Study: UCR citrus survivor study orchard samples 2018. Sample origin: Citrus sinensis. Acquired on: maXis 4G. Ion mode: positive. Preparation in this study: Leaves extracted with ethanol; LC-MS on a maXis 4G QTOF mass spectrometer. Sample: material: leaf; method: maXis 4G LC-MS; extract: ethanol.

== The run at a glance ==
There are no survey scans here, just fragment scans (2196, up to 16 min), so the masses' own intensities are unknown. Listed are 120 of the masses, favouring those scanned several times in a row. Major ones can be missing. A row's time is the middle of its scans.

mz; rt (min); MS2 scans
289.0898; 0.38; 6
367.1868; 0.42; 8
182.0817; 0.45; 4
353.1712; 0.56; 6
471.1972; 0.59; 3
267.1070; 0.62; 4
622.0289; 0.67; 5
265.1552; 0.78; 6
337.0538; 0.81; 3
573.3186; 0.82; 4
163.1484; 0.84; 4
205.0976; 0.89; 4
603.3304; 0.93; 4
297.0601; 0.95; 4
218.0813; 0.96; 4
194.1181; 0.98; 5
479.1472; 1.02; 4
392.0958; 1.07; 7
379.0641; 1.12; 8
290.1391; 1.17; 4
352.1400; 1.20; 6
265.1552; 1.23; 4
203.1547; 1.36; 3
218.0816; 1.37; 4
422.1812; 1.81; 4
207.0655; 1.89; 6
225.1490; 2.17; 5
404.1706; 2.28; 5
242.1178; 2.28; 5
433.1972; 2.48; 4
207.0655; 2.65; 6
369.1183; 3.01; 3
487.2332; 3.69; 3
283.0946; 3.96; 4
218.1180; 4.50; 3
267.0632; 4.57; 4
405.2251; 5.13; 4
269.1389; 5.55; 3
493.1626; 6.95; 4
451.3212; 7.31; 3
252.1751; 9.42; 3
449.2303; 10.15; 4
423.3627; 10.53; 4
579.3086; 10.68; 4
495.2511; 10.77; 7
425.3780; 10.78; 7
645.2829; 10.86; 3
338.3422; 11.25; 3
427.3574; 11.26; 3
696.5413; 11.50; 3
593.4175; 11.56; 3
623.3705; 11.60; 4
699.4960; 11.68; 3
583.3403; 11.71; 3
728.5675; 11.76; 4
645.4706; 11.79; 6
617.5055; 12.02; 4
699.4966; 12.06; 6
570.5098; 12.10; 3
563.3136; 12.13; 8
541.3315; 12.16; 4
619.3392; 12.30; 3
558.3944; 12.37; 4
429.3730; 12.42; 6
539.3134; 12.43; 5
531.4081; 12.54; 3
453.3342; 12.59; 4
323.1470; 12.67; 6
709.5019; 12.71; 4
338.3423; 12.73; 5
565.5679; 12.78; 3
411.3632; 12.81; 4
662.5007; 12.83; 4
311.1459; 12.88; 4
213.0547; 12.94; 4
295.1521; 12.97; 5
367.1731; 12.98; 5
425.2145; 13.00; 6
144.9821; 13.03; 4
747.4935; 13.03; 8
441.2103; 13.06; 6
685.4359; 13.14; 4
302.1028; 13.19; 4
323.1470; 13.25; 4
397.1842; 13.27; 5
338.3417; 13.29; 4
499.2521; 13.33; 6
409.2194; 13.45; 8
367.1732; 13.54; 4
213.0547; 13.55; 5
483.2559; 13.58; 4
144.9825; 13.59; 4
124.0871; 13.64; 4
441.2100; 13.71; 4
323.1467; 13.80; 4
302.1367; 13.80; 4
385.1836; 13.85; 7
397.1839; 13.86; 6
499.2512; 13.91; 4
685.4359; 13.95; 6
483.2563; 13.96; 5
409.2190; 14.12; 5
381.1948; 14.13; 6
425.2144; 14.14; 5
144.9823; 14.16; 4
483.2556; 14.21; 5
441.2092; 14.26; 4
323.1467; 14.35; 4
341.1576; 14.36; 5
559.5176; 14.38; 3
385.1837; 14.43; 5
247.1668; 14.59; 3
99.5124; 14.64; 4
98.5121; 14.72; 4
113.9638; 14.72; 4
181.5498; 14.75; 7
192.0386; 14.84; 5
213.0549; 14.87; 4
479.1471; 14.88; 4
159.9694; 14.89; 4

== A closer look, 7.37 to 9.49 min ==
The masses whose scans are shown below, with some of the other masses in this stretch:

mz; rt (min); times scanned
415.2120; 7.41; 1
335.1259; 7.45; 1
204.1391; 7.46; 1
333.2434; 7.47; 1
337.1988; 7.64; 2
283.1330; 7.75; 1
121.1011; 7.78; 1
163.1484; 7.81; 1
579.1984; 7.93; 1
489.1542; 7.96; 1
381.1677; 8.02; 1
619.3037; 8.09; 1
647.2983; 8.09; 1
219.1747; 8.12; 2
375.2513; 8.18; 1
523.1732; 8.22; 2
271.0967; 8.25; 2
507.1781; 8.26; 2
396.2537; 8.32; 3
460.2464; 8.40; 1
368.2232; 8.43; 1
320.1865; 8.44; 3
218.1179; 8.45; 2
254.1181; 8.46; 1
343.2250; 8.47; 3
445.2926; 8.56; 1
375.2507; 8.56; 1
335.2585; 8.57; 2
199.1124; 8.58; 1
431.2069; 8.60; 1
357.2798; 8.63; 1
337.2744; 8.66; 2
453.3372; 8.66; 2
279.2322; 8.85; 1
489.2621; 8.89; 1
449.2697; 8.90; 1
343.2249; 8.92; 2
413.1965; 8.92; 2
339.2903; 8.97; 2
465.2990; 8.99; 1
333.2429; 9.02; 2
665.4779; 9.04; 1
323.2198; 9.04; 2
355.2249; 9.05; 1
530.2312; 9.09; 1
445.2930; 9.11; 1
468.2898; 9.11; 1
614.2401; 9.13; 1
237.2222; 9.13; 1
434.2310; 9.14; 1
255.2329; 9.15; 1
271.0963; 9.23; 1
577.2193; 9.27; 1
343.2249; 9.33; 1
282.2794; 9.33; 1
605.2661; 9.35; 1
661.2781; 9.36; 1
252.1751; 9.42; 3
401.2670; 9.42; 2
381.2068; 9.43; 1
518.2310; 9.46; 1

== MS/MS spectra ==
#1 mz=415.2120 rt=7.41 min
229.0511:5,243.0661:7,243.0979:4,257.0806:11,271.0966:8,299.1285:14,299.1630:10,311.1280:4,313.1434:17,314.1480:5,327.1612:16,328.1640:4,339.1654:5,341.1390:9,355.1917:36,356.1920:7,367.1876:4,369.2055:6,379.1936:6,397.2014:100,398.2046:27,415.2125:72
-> Ion C24H31O6+, likely [M+H]+ of C24H30O6; structure open. Confidence 0.98.
Fragment ions: 415.2125 = C24H31O6+ (precursor); 397.2014 = C24H29O5+; 369.2055 = C23H29O4+; 355.1917 = C22H27O4+; 341.1390 = C20H21O5+; 313.1434 = C19H21O4+; 299.1285 = C18H19O4+; 271.0966 = C16H15O4+; 257.0806 = C15H13O4+; 243.0661 = C14H11O4+

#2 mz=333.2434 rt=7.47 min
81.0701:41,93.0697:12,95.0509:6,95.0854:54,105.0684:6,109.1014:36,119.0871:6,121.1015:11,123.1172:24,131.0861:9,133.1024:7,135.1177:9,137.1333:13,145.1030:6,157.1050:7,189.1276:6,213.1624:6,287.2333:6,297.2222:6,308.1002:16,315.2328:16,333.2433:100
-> Ion formula C21H33O3+; adduct and structure open. Confidence 1.00.
Fragment ions: 333.2433 = C21H33O3+ (precursor); 315.2328 = C21H31O2+; 297.2222 = C21H29O+; 189.1276 = C13H17O+; 137.1333 = C10H17+; 135.1177 = C10H15+; 131.0861 = C10H11+; 123.1172 = C9H15+; 121.1015 = C9H13+; 109.1014 = C8H13+; 95.0854 = C7H11+; 93.0697 = C7H9+; 81.0701 = C6H9+

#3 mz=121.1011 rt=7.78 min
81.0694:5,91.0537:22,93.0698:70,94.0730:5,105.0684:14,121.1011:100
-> Ion formula C9H13+; adduct and structure open. Confidence 1.00.
Fragment ions: 121.1011 = C9H13+ (precursor); 93.0698 = C7H9+; 91.0537 = C7H7+; 81.0694 = C6H9+

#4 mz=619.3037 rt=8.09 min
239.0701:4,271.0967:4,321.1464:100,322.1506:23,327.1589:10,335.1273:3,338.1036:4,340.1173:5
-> Ion C38H44NaO6+, likely [2M+Na]+ of C19H22O3; structure open. This ion alone may not settle the call. Confidence 0.73.
Fragment ions: 327.1589 = C20H23O4+; 321.1464 = C19H22NaO3+; 271.0967 = C16H15O4+; 239.0701 = C15H11O3+

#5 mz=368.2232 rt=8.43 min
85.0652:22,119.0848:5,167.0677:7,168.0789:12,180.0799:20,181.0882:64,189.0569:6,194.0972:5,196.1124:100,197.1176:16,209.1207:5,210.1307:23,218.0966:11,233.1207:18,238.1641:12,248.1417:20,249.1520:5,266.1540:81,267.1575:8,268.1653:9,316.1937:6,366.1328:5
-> Ion formula C23H30NO3+; adduct and structure open. Confidence 0.99.
Fragment ions: 266.1540 = C18H20NO+; 248.1417 = C15H20O3+•; 233.1207 = C17H15N+•; 196.1124 = C14H14N+; 194.0972 = C14H12N+; 181.0882 = C13H11N+•; 168.0789 = C9H12O3+•; 119.0848 = C9H11+; 85.0652 = C5H9O+

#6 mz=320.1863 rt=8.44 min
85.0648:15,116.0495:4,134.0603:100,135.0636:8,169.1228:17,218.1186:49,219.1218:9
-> Best ion formula, uncertain: C18H26NO4+. Confidence 0.68.
Fragment ions: 218.1186 = C13H16NO2+; 169.1228 = C10H17O2+; 134.0603 = C8H8NO+; 85.0648 = C5H9O+

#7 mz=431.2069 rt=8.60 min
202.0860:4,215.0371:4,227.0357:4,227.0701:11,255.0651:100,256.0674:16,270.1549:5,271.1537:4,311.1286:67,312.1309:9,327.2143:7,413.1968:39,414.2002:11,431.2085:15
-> Ion C24H31O7+, likely [M+H]+ of C24H30O7; structure open. Confidence 0.93. Class: Coumarins and derivatives.
Fragment ions: 431.2085 = C24H31O7+ (precursor); 413.1968 = C24H29O6+; 311.1286 = C19H19O4+; 255.0651 = C15H11O4+; 227.0701 = C14H11O3+

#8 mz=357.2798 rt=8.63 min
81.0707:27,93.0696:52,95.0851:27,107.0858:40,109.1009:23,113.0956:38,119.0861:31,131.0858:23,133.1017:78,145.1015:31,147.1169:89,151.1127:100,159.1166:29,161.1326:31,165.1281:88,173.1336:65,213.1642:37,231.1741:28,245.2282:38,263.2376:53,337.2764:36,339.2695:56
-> Ion formula C24H37O2+; adduct and structure open. Confidence 1.00.
Fragment ions: 339.2695 = C24H35O+; 263.2376 = C18H31O+; 231.1741 = C16H23O+; 213.1642 = C16H21+; 173.1336 = C13H17+; 165.1281 = C11H17O+; 161.1326 = C12H17+; 159.1166 = C12H15+; 151.1127 = C10H15O+; 147.1169 = C11H15+; 145.1015 = C11H13+; 133.1017 = C10H13+; 131.0858 = C10H11+; 119.0861 = C9H11+; 113.0956 = C7H13O+; 109.1009 = C8H13+; 107.0858 = C8H11+; 95.0851 = C7H11+; 93.0696 = C7H9+; 81.0707 = C6H9+

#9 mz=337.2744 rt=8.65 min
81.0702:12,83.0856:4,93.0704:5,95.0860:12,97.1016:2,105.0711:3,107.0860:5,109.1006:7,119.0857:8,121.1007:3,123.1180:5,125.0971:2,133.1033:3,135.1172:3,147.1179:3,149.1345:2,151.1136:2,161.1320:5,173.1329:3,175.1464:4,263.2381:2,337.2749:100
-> Ion formula C21H37O3+; adduct and structure open. Confidence 1.00.
Fragment ions: 337.2749 = C21H37O3+ (precursor); 263.2381 = C18H31O+; 173.1329 = C13H17+; 161.1320 = C12H17+; 147.1179 = C11H15+; 135.1172 = C10H15+; 125.0971 = C8H13O+; 121.1007 = C9H13+; 119.0857 = C9H11+; 109.1006 = C8H13+; 107.0860 = C8H11+; 97.1016 = C7H13+; 95.0860 = C7H11+; 93.0704 = C7H9+; 83.0856 = C6H11+; 81.0702 = C6H9+

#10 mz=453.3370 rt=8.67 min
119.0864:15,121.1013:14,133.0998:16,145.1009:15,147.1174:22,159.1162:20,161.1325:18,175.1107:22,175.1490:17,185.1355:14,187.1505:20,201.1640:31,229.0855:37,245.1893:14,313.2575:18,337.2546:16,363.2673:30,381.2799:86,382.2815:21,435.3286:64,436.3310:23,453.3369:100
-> Ion formula C30H45O3+; adduct and structure open. Confidence 1.00.
Fragment ions: 453.3369 = C30H45O3+ (precursor); 381.2799 = C26H37O2+; 363.2673 = C26H35O+; 229.0855 = C14H13O3+; 201.1640 = C15H21+; 175.1490 = C13H19+; 161.1325 = C12H17+; 159.1162 = C12H15+; 147.1174 = C11H15+; 145.1009 = C11H13+; 121.1013 = C9H13+; 119.0864 = C9H11+

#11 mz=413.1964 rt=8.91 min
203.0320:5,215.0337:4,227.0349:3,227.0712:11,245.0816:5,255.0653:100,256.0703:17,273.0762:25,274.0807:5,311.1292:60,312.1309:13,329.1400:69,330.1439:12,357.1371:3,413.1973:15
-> Ion formula C24H29O6+; adduct and structure open. Confidence 0.96. Class: Coumarins and derivatives.
Fragment ions: 413.1973 = C24H29O6+ (precursor); 329.1400 = C19H21O5+; 311.1292 = C19H19O4+; 273.0762 = C15H13O5+; 255.0653 = C15H11O4+; 245.0816 = C14H13O4+; 227.0712 = C14H11O3+

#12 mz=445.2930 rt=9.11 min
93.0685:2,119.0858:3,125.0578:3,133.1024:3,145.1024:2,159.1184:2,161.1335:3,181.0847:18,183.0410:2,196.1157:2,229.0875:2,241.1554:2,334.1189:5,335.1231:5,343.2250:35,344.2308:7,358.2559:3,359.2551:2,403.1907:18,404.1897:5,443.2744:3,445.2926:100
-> Ion C25H42NaO5+, likely [M+Na]+ of C25H42O5; structure open. This scan alone may not settle the call. Confidence 0.78.
Fragment ions: 445.2926 = C25H42NaO5+ (precursor); 359.2551 = C21H36NaO3+; 343.2250 = C20H32NaO3+; 181.0847 = C8H14NaO3+; 161.1335 = C12H17+; 125.0578 = C5H10NaO2+; 119.0858 = C9H11+

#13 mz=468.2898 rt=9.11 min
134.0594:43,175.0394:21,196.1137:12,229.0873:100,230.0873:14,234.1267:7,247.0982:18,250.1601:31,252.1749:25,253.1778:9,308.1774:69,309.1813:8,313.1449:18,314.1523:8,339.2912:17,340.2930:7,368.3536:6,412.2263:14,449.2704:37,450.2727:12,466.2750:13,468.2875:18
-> Losses from the precursor: C4H8 to 412.2263.

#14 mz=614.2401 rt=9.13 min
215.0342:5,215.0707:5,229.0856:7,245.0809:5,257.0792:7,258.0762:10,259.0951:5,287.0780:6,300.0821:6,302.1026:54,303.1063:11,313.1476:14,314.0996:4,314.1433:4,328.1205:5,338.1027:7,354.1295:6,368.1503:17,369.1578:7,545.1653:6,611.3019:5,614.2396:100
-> Ion C35H36NO9+, likely [M+H]+ of C35H35NO9; structure open. Confidence 0.70.
Possible structures for C35H35NO9 [M+H]+ (probability): C=CC(C)(C)c1c2c(c(O)c3ccc(=O)oc13)C(c1c(OC)cc(O)c3c(=O)c4ccc(OC)c(OC)c4[nH]c13)CC(C)(C)O2 (0.20); not listed (0.80)
Fragment ions: 614.2396 = C35H36NO9+ (precursor); 369.1578 = C21H23NO5+•; 368.1503 = C21H22NO5+; 338.1027 = C19H16NO5+; 313.1476 = C22H19NO+•; 302.1026 = C16H16NO5+; 258.0762 = C14H12NO4+; 245.0809 = C14H13O4+; 229.0856 = C14H13O3+; 215.0707 = C13H11O3+; 215.0342 = C12H7O4+

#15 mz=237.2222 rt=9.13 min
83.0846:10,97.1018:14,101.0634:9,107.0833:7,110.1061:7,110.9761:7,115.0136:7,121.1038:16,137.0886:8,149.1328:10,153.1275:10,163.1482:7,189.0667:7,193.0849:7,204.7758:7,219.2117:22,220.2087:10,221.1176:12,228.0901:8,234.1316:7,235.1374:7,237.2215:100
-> Ion formula C16H29O+; adduct and structure open.

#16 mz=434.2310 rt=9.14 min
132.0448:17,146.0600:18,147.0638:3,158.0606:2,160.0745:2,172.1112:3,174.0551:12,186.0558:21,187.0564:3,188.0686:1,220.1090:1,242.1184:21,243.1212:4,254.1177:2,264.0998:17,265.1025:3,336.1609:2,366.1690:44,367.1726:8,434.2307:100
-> Best ion formula, uncertain: C23H28N7O2+. This scan alone may not settle the call. Confidence 0.73.
Possible structures for C23H27N7O2 [M+H]+ (probability): CC(=O)c1cc2cnc(Nc3ccc(N4CCNCC4)cn3)nc2n(C2CCCC2)c1=O (0.24); not listed (0.76)
Fragment ions: 434.2307 = C23H28N7O2+ (precursor); 366.1690 = C18H20N7O2+; 264.0998 = C13H10N7+; 254.1177 = C16H16NO2+; 242.1184 = C15H16NO2+; 186.0558 = C11H8NO2+; 174.0551 = C10H8NO2+; 158.0606 = C10H8NO+; 146.0600 = C9H8NO+; 132.0448 = C8H6NO+

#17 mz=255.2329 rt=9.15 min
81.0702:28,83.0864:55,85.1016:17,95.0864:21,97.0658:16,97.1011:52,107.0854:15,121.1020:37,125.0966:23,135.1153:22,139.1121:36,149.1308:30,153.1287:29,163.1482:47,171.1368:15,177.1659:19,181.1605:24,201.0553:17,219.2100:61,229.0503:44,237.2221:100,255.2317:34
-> Ion formula C16H31O2+; adduct and structure open. Confidence 1.00.
Fragment ions: 255.2317 = C16H31O2+ (precursor); 237.2221 = C16H29O+; 139.1121 = C9H15O+; 125.0966 = C8H13O+; 121.1020 = C9H13+; 107.0854 = C8H11+; 97.1011 = C7H13+; 97.0658 = C6H9O+; 95.0864 = C7H11+; 85.1016 = C6H13+; 83.0864 = C6H11+; 81.0702 = C6H9+

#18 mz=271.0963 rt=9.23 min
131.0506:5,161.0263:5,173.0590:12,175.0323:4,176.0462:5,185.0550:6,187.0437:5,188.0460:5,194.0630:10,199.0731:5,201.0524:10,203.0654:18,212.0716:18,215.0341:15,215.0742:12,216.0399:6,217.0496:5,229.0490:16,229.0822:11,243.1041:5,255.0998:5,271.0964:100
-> Best ion formula, uncertain: C16H15O4+.

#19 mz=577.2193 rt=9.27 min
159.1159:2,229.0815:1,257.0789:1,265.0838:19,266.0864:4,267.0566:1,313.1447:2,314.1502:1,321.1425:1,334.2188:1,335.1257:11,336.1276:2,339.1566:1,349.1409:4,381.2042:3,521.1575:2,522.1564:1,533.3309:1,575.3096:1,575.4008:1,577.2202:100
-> Ion C34H34NaO7+, likely [M+Na]+ of C34H34O7; structure open. Confidence 0.94.
Possible structures for C34H34O7 [M+Na]+ (probability): C=CC(C)(C)c1c2c3c(c4ccc(=O)oc14)OC(C)(C=Cc1c(OC)ccc4ccc(=O)oc14)CC3CC(C)(C)O2 (0.12); C=CC(C)(C)c1c2c3c(c4ccc(=O)oc14)OC(C)(C=Cc1cc4ccc(=O)oc4cc1OC)CC3CC(C)(C)O2 (in silico) (0.07); not listed (0.81)
Fragment ions: 577.2202 = C34H34NaO7+ (precursor); 521.1575 = C30H26NaO7+; 349.1409 = C20H22NaO4+; 339.1566 = C19H24NaO4+; 335.1257 = C19H20NaO4+; 313.1447 = C19H21O4+; 265.0838 = C15H14NaO3+

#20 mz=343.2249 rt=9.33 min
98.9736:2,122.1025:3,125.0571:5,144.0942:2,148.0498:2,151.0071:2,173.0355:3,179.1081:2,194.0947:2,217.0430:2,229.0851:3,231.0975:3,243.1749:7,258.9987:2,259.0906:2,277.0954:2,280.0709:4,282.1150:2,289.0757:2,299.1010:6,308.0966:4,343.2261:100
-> Best ion formula, uncertain: C20H32NaO3+.

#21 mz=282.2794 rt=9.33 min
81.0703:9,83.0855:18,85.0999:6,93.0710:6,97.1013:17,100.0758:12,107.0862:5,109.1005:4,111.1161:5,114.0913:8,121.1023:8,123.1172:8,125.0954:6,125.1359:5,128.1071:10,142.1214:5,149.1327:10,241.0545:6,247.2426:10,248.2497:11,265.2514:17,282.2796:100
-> Ion C18H36NO+, likely [M+H]+ of C18H35NO; structure open. Confidence 0.91.
Fragment ions: 282.2796 = C18H36NO+ (precursor); 247.2426 = C18H31+; 149.1327 = C11H17+; 128.1071 = C7H14NO+; 125.0954 = C8H13O+; 123.1172 = C9H15+; 121.1023 = C9H13+; 114.0913 = C6H12NO+; 111.1161 = C8H15+; 109.1005 = C8H13+; 107.0862 = C8H11+; 100.0758 = C5H10NO+; 97.1013 = C7H13+; 83.0855 = C6H11+; 81.0703 = C6H9+

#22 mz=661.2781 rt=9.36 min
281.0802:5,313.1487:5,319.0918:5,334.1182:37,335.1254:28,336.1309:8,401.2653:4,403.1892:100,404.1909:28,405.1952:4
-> Ion C39H42NaO8+, likely [M+Na]+ of C39H42O8; structure open. Confidence 0.82.
Fragment ions: 403.1892 = C24H28NaO4+; 335.1254 = C19H20NaO4+; 334.1182 = C19H19NaO4+•; 281.0802 = C17H13O4+

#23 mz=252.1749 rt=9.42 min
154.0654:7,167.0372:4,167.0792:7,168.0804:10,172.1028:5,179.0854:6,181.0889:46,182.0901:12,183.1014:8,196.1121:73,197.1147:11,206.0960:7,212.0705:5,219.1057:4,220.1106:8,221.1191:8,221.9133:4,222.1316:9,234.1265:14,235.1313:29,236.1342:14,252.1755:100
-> Ion C18H22N+, likely [M+H]+ of C18H21N; structure open. Confidence 0.86.
Fragment ions: 252.1755 = C18H22N+ (precursor); 196.1121 = C14H14N+; 181.0889 = C13H11N+•; 179.0854 = C14H11+; 168.0804 = C12H10N+; 154.0654 = C11H8N+

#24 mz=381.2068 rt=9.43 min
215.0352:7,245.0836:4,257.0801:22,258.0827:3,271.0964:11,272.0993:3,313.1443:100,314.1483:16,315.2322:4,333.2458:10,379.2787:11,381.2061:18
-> Ion C24H29O4+, likely [M+H]+ of C24H28O4; structure open. Confidence 0.85.
Possible structures for C24H28O4 [M+H]+ (probability): Ponfolin, C=CC(C)(C)Oc1c2c(c(C(C)(C)C=C)c3oc(=O)ccc13)OC(C)(C)C=C2 (0.48); Clausarin, C=CC(C)(C)c1cc2c(O)c3c(c(C(C)(C)C=C)c2oc1=O)OC(C)(C)C=C3 (0.06); not listed (0.46)
Fragment ions: 381.2061 = C24H29O4+ (precursor); 313.1443 = C19H21O4+; 271.0964 = C16H15O4+

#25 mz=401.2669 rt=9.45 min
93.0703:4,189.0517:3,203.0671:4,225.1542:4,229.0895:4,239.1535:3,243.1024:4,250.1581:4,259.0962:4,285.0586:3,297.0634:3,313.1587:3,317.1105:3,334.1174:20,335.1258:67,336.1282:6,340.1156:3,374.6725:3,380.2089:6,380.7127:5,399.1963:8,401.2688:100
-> Best ion formula, uncertain: C23H38NaO4+. This ion alone may not settle the call.

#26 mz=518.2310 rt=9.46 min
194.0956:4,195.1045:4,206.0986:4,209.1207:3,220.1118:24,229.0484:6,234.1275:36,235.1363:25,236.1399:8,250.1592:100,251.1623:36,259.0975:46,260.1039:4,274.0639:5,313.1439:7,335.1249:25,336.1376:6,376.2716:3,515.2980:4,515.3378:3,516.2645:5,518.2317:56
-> Best ion formula, uncertain: C32H33NNaO4+. This ion alone may not settle the call. Confidence 0.70.
Fragment ions: 518.2317 = C32H33NNaO4+ (precursor); 336.1376 = C24H18NO+; 335.1249 = C19H20NaO4+; 313.1439 = C19H21O4+; 259.0975 = C15H15O4+; 250.1592 = C18H20N+; 235.1363 = C17H17N+•; 234.1275 = C17H16N+; 220.1118 = C16H14N+

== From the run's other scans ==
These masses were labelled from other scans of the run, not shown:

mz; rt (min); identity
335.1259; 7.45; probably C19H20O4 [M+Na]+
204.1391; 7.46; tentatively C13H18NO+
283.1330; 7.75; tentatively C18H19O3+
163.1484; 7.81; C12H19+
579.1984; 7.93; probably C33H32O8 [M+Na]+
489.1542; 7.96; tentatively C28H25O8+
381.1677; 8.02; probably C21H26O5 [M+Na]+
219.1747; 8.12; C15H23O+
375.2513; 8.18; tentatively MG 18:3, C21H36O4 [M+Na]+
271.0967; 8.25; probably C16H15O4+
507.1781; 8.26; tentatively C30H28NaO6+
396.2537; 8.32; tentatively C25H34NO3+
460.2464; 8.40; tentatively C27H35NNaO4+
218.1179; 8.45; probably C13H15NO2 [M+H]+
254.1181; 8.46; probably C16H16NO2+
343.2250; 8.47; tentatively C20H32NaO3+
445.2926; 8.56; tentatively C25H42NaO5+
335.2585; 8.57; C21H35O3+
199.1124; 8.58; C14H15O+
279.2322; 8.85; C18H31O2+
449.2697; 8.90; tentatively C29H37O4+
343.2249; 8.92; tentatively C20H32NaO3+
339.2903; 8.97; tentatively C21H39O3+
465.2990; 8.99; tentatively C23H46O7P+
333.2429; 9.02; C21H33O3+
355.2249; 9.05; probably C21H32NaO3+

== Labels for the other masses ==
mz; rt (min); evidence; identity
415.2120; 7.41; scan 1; probably C24H30O6 [M+H]+
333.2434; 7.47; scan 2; C21H33O3+
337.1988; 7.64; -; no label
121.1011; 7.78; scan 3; C9H13+
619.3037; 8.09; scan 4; probably C19H22O3 [2M+Na]+
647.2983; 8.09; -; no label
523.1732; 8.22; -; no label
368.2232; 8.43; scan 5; C23H30NO3+
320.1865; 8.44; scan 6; tentatively C18H26NO4+
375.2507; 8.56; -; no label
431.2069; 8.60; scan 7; probably C24H30O7 [M+H]+
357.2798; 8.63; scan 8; C24H37O2+
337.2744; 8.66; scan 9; C21H37O3+
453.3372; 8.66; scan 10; C30H45O3+
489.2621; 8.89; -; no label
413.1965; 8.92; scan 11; C24H29O6+
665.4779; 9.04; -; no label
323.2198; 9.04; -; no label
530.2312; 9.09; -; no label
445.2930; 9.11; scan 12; probably C25H42O5 [M+Na]+
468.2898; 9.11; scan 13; no label
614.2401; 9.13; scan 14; probably C35H35NO9 [M+H]+
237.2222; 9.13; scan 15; probably C16H29O+
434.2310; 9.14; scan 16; tentatively C23H28N7O2+
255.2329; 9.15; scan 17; C16H31O2+
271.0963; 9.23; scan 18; tentatively C16H15O4+
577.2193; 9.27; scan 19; probably C34H34O7 [M+Na]+
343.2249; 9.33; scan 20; tentatively C20H32NaO3+
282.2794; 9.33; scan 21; probably C18H35NO [M+H]+
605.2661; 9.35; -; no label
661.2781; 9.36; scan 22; probably C39H42O8 [M+Na]+
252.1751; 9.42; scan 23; probably C18H21N [M+H]+
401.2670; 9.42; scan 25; tentatively C23H38NaO4+
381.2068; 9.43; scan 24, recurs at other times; probably C24H28O4 [M+H]+ (perhaps background, or a peak's tail)
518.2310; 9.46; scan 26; tentatively C32H33NNaO4+